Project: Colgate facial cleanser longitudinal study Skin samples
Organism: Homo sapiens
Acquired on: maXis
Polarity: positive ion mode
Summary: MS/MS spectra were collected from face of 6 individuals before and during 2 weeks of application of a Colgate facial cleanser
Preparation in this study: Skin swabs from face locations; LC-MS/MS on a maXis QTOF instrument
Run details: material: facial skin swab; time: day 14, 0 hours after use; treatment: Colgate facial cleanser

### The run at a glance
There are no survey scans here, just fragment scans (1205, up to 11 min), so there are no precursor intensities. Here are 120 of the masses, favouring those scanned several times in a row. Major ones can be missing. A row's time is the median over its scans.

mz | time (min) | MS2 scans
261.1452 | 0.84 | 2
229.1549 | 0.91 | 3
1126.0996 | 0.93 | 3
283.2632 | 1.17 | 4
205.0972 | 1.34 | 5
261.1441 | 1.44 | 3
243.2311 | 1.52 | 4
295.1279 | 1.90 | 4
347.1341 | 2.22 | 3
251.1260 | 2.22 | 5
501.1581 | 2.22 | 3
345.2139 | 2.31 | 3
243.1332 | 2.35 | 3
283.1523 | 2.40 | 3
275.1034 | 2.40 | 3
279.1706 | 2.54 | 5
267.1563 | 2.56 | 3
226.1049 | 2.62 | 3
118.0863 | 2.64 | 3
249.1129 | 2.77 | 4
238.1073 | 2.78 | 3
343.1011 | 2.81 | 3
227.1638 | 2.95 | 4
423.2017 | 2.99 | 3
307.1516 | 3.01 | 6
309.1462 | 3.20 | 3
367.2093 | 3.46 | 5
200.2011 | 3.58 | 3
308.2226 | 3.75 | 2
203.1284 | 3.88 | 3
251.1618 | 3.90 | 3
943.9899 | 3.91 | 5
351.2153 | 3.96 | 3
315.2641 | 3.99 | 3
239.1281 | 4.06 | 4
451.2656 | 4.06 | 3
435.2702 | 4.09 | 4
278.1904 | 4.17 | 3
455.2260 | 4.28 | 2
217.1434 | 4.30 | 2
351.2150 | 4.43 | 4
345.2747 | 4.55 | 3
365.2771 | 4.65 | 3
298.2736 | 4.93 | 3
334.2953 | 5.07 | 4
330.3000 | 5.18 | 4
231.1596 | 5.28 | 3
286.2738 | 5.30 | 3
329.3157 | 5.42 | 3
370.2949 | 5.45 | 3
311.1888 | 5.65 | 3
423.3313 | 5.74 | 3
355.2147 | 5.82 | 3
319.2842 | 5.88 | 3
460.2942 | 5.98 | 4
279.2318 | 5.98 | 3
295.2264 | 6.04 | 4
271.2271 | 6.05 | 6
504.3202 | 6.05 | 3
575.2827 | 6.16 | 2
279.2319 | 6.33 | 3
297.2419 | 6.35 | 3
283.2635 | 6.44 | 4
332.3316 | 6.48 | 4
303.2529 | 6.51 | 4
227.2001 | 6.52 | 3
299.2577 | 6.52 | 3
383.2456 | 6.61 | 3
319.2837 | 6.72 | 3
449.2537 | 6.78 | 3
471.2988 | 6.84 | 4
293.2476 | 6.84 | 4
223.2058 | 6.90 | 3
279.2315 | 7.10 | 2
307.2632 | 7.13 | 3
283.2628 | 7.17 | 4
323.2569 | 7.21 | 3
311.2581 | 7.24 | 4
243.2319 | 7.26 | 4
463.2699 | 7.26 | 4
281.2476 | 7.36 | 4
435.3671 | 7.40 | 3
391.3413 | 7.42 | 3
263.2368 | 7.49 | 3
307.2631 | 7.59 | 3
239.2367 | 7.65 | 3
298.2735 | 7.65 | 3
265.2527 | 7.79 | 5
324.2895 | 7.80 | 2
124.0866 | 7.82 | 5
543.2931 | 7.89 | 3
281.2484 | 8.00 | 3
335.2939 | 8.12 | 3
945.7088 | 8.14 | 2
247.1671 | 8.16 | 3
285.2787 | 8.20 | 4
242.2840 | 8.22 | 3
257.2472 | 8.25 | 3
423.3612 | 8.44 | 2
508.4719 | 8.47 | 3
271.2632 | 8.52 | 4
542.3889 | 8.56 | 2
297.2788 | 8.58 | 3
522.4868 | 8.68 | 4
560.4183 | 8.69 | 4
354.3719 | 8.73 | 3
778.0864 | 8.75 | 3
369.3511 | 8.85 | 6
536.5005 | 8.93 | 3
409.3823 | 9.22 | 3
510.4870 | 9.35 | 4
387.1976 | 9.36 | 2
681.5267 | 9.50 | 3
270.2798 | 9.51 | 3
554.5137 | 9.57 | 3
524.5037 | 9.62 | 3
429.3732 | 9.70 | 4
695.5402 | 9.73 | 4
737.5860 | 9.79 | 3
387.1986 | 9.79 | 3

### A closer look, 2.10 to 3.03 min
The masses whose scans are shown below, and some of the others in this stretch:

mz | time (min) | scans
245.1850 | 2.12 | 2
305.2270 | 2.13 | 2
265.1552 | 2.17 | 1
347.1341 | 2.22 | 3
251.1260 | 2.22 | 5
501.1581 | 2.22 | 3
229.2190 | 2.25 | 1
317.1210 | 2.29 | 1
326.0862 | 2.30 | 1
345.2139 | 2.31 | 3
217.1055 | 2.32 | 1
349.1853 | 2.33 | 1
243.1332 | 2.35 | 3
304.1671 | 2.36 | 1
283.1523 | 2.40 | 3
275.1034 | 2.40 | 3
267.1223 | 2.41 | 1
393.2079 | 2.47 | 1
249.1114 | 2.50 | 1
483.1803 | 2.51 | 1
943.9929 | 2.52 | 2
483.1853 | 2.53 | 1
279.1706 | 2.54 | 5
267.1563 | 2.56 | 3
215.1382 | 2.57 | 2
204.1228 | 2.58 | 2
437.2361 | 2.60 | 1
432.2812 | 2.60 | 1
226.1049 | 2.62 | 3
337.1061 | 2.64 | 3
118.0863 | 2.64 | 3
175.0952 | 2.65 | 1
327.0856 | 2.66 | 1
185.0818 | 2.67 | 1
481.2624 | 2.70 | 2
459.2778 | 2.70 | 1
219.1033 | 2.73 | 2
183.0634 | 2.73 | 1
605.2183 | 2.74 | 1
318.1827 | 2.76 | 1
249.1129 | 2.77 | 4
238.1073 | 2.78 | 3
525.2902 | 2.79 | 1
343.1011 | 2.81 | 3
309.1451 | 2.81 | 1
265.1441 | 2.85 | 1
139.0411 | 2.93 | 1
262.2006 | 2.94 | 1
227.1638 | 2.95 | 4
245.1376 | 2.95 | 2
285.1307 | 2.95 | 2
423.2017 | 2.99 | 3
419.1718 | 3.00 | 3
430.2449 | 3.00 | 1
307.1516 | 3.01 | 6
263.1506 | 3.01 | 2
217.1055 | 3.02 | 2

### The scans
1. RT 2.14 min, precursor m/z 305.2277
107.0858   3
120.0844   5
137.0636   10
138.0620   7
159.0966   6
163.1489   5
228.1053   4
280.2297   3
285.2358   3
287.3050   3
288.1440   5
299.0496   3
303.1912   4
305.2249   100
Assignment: By mass alone: 107.0858 C8H11+.

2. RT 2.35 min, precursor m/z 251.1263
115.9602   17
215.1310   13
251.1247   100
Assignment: Best ion formula, uncertain: C12H20NaO4+. A better scan would help confirm this.

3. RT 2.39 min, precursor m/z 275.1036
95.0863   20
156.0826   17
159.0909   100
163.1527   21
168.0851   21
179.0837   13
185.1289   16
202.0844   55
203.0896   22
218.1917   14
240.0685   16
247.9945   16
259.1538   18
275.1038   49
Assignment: Best ion formula, uncertain: C14H15N2O4+. A better scan would help confirm this.

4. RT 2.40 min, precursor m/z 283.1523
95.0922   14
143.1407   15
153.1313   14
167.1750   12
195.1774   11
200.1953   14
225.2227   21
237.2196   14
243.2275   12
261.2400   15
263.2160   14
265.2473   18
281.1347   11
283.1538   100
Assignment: Best ion formula, uncertain: C15H23O5+. A better scan would help confirm this. Much of the strong signal is not assigned to this ion.

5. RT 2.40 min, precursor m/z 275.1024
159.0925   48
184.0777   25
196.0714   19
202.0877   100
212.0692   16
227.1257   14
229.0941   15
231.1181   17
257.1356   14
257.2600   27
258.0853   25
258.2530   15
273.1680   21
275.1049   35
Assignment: Best ion formula, uncertain: C14H15N2O4+.

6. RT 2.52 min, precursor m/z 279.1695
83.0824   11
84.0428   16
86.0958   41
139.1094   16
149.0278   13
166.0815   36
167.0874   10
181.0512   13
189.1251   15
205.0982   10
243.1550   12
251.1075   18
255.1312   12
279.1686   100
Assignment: Ion C15H23N2O3+, likely [M+H]+ of C15H22N2O3; structure open.

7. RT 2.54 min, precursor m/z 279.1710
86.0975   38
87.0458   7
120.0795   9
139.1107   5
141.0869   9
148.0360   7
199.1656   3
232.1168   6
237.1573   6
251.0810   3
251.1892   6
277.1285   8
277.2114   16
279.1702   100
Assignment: Ion formula C15H23N2O3+; adduct and structure open. A better scan would help confirm this.

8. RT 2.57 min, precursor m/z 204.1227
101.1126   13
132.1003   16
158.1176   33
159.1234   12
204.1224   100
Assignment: Ion formula C9H18NO4+; adduct and structure open.

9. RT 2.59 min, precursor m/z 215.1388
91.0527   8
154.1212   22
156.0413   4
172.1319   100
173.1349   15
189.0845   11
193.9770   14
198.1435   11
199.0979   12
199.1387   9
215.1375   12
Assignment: Best ion formula, uncertain: C10H19N2O3+. (p = 0.51).
Peak formulas, by exact mass:
- 154.1212 = C9H16NO+ (loss of CH3NO2)
- 172.1319 = C9H18NO2+ (loss of HNCO)
- 215.1375 = precursor
Structure candidates for C10H18N2O3 [M+H]+, most likely first:
- 0.13 1-(2-acetylpiperidin-4-yl)ethyl carbamate, CC(=O)C1CC(C(C)OC(N)=O)CCN1
- 0.04 4-(1-carbamoylpiperidin-2-yl)butanoic acid, NC(=O)N1CCCCC1CCCC(=O)O
- 0.83 something else

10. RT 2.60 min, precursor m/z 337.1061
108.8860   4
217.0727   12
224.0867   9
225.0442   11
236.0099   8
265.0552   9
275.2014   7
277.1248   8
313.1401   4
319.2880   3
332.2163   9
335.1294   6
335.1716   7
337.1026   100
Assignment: Best ion formula, uncertain: C18H18NaO5+. This ion alone may not settle the call.

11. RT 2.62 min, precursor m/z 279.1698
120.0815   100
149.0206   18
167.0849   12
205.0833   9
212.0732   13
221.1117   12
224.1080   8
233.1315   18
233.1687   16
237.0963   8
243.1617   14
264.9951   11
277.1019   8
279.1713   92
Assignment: Ion C15H23N2O3+, likely [M+H]+ of C15H22N2O3; structure open. (p = 0.72).
Peak formulas, by exact mass:
- 120.0815 = C8H10N+
- 167.0849 = C13H11+
- 279.1713 = precursor
Structure candidates for C15H22N2O3 [M+H]+, most likely first:
- 0.18 H-Phe-Leu-OH, CC(C)CC(NC(=O)C(N)Cc1ccccc1)C(=O)O
- 0.04 Phenylalanylisoleucine, CCC(C)C(NC(=O)C(N)Cc1ccccc1)C(=O)O
- 0.78 something else

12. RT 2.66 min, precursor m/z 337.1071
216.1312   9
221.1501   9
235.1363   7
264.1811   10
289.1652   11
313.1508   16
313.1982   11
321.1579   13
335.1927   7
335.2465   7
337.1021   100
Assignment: Best ion formula, uncertain: C18H18NaO5+. This ion alone may not settle the call.

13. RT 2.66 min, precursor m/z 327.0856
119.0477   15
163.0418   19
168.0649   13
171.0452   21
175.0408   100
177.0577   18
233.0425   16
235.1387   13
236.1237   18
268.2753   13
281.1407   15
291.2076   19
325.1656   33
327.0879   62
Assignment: Best ion formula, uncertain: C18H15O6+. Much of the strong signal is not assigned to this ion.

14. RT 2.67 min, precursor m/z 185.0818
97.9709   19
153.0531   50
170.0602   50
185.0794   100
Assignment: Ion formula C9H13O4+; adduct and structure open. A better scan would help confirm this.

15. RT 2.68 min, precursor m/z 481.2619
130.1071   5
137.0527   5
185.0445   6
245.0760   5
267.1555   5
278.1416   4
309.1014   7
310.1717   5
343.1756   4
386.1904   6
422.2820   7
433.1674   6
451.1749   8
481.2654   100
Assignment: Ion formula C20H42NaO11+; adduct and structure open. This ion alone may not settle the call.

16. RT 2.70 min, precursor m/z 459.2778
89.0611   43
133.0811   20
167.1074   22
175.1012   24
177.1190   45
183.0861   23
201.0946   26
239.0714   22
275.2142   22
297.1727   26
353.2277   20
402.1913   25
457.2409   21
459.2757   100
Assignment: Ion formula C20H43O11+; adduct and structure open. A better scan would help confirm this.

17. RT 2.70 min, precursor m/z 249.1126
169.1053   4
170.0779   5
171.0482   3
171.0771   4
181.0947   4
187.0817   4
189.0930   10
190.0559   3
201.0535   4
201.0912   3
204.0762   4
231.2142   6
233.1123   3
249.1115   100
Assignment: Best ion formula, uncertain: C14H17O4+. A better scan would help confirm this.

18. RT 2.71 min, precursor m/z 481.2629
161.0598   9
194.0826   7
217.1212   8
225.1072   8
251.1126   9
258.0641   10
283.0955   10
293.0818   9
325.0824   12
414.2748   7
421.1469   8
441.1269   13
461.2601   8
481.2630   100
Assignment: Ion formula C20H42NaO11+; adduct and structure open. This ion alone may not settle the call.

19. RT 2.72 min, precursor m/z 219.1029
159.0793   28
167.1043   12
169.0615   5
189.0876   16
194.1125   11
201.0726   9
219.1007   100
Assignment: Ion formula C13H15O3+; adduct and structure open. A better scan would help confirm this.

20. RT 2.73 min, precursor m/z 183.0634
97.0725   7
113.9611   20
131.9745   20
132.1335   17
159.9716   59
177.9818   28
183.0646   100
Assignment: Best ion formula, uncertain: C9H11O4+. A better scan would help confirm this.

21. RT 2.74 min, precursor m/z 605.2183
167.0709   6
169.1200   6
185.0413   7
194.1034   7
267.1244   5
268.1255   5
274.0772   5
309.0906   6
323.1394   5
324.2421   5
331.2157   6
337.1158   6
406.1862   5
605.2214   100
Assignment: Best ion formula, uncertain: C28H38NaO13+. A better scan would help confirm this. (p = 0.79).
Peak formulas, by exact mass:
- 167.0709 = C9H11O3+
- 169.1200 = C8H18NaO2+
- 185.0413 = C6H10NaO5+
- 267.1244 = C14H19O5+
- 605.2214 = precursor

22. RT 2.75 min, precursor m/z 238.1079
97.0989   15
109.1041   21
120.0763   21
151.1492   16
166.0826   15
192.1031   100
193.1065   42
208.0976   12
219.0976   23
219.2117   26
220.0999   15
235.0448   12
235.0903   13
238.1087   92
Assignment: Ion C12H16NO4+, likely [M+H]+ of C12H15NO4; structure open.

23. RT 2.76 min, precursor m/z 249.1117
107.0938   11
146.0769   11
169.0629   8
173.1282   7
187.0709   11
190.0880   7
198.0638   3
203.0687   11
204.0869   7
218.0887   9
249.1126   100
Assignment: Best ion formula, uncertain: C14H17O4+. A better scan would help confirm this.

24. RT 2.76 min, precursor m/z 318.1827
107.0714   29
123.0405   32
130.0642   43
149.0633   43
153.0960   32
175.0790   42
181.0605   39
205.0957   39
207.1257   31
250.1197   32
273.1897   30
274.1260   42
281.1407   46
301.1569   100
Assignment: Best ion formula, uncertain: C17H24N3O3+. A better scan would help confirm this.

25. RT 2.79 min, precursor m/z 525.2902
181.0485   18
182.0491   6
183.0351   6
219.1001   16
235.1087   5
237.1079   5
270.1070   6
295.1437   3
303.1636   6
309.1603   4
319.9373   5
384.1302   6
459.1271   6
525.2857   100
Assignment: Best ion formula, uncertain: C22H46NaO12+. This ion alone may not settle the call.

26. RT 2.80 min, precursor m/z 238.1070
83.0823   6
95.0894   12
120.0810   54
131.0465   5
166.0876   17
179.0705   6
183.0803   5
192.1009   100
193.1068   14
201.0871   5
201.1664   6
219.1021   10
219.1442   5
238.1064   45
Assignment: Tentatively N-lactoyl-phenylalanine, CC(O)C(=O)NC(Cc1ccccc1)C(=O)O or a related isomer (C12H15NO4, [M+H]+). (p = 0.59). Likely class: Carboxylic acids and derivatives. A better scan would help confirm this.
Peak formulas, by exact mass:
- 120.0810 = C8H10N+
- 179.0705 = C10H11O3+ (loss of C2H5NO)
- 192.1009 = C11H14NO2+ (loss of CH2O2)
- 238.1064 = precursor
Structure candidates for C12H15NO4 [M+H]+, most likely first:
- 0.29 N-lactoyl-phenylalanine, CC(O)C(=O)NC(Cc1ccccc1)C(=O)O
- 0.05 3-hydroxypropionyl phenylalanine, O=C(CCO)NC(Cc1ccccc1)C(=O)O
- 0.66 something else

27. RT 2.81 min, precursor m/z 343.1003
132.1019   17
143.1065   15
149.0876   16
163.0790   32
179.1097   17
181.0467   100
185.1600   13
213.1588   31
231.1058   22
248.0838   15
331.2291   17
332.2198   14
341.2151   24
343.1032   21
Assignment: Best ion formula, uncertain: C15H19O9+. A better scan would help confirm this. Much of the strong signal is not assigned to this ion.

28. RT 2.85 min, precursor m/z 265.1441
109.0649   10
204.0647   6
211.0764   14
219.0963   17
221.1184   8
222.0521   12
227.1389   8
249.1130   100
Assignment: Formula candidates: C15H21O4+ 0.43.

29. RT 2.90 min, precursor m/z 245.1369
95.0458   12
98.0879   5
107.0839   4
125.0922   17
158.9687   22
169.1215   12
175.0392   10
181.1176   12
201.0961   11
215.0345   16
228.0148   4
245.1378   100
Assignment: Best ion formula, uncertain: C12H21O5+. A better scan would help confirm this.

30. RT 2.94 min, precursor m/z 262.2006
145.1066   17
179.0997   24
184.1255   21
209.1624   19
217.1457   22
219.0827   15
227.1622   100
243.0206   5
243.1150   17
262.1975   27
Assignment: Ion formula C13H28NO4+; adduct and structure open. A better scan would help confirm this.

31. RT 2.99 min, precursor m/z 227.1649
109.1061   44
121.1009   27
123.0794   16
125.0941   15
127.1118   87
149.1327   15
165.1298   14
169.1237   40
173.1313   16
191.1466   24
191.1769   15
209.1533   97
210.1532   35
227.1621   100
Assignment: Ion C13H23O3+, likely [M+H]+ of C13H22O3; structure open. A better scan would help confirm this. (p = 0.76).
Peak formulas, by exact mass:
- 121.1009 = C9H13+
- 123.0794 = C8H11O+
- 127.1118 = C8H15O+
- 149.1327 = C11H17+ (loss of C2H6O3)
- 173.1313 = C13H17+ (loss of 3 H2O)
- 209.1533 = C13H21O2+ (loss of H2O)
- 227.1621 = precursor

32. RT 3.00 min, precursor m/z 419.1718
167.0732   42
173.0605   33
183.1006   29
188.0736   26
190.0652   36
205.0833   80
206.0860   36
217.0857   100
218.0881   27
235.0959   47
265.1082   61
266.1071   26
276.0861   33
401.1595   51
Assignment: Formula only (level 4): C20H23FN4O5, [M+H]+.
Peak formulas, by exact mass:
- 167.0732 = C7H8FN4+
- 183.1006 = C10H15O3+
- 266.1071 = C16H13FN3+
- 276.0861 = C14H14NO5+
- 401.1595 = C20H22FN4O4+ (loss of H2O)

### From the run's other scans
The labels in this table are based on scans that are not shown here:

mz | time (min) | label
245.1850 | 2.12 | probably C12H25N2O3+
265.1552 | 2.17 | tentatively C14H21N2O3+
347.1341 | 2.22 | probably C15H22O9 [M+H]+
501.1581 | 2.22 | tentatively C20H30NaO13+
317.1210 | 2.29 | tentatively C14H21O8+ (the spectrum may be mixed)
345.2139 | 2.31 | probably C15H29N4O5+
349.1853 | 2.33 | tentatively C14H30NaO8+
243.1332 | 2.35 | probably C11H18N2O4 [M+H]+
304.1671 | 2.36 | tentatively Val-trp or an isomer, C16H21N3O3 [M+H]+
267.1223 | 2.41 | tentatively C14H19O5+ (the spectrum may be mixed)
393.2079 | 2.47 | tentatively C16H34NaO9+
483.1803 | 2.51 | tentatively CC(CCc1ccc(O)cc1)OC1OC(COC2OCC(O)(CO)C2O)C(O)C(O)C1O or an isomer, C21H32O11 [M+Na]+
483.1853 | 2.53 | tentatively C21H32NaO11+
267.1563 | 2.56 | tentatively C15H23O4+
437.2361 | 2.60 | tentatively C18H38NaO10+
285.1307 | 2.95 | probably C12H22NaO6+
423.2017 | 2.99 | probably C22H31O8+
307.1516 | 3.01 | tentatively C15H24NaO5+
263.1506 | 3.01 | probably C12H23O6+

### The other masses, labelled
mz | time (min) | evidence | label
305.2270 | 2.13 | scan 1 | unassigned
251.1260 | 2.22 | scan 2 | tentatively C12H20NaO4+
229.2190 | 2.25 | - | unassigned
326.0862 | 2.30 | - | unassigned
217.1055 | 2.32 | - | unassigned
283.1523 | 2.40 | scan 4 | tentatively C15H23O5+ (the spectrum may be mixed)
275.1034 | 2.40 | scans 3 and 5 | tentatively C14H15N2O4+
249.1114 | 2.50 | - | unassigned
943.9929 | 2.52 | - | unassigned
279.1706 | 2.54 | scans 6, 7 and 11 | probably C15H22N2O3 [M+H]+
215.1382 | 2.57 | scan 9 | tentatively C10H19N2O3+
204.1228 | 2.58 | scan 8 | probably C9H18NO4+
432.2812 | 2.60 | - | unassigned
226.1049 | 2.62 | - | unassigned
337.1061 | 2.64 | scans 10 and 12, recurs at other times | tentatively C18H18NaO5+ (perhaps background, or a peak's tail)
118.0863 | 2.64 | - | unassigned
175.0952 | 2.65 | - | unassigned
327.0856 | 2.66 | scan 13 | tentatively C18H15O6+ (the spectrum may be mixed)
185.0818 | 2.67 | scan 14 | probably C9H13O4+
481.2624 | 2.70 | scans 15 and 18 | probably C20H42NaO11+
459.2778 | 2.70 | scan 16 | probably C20H43O11+
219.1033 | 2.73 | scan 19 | probably C13H15O3+
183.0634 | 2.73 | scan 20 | tentatively C9H11O4+
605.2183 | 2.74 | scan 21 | tentatively C28H38NaO13+
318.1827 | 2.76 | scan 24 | tentatively C17H24N3O3+
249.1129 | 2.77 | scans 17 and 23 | tentatively C14H17O4+
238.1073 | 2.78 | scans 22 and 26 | tentatively N-lactoyl-phenylalanine or an isomer, C12H15NO4 [M+H]+
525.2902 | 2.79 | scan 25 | tentatively C22H46NaO12+
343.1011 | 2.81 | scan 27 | tentatively C15H19O9+ (the spectrum may be mixed)
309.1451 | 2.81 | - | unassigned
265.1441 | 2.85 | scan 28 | unassigned
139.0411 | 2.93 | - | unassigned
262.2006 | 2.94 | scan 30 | probably C13H28NO4+
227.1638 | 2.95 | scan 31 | probably C13H22O3 [M+H]+
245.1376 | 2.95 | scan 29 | tentatively C12H21O5+
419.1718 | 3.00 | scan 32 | probably C20H23FN4O5 [M+H]+
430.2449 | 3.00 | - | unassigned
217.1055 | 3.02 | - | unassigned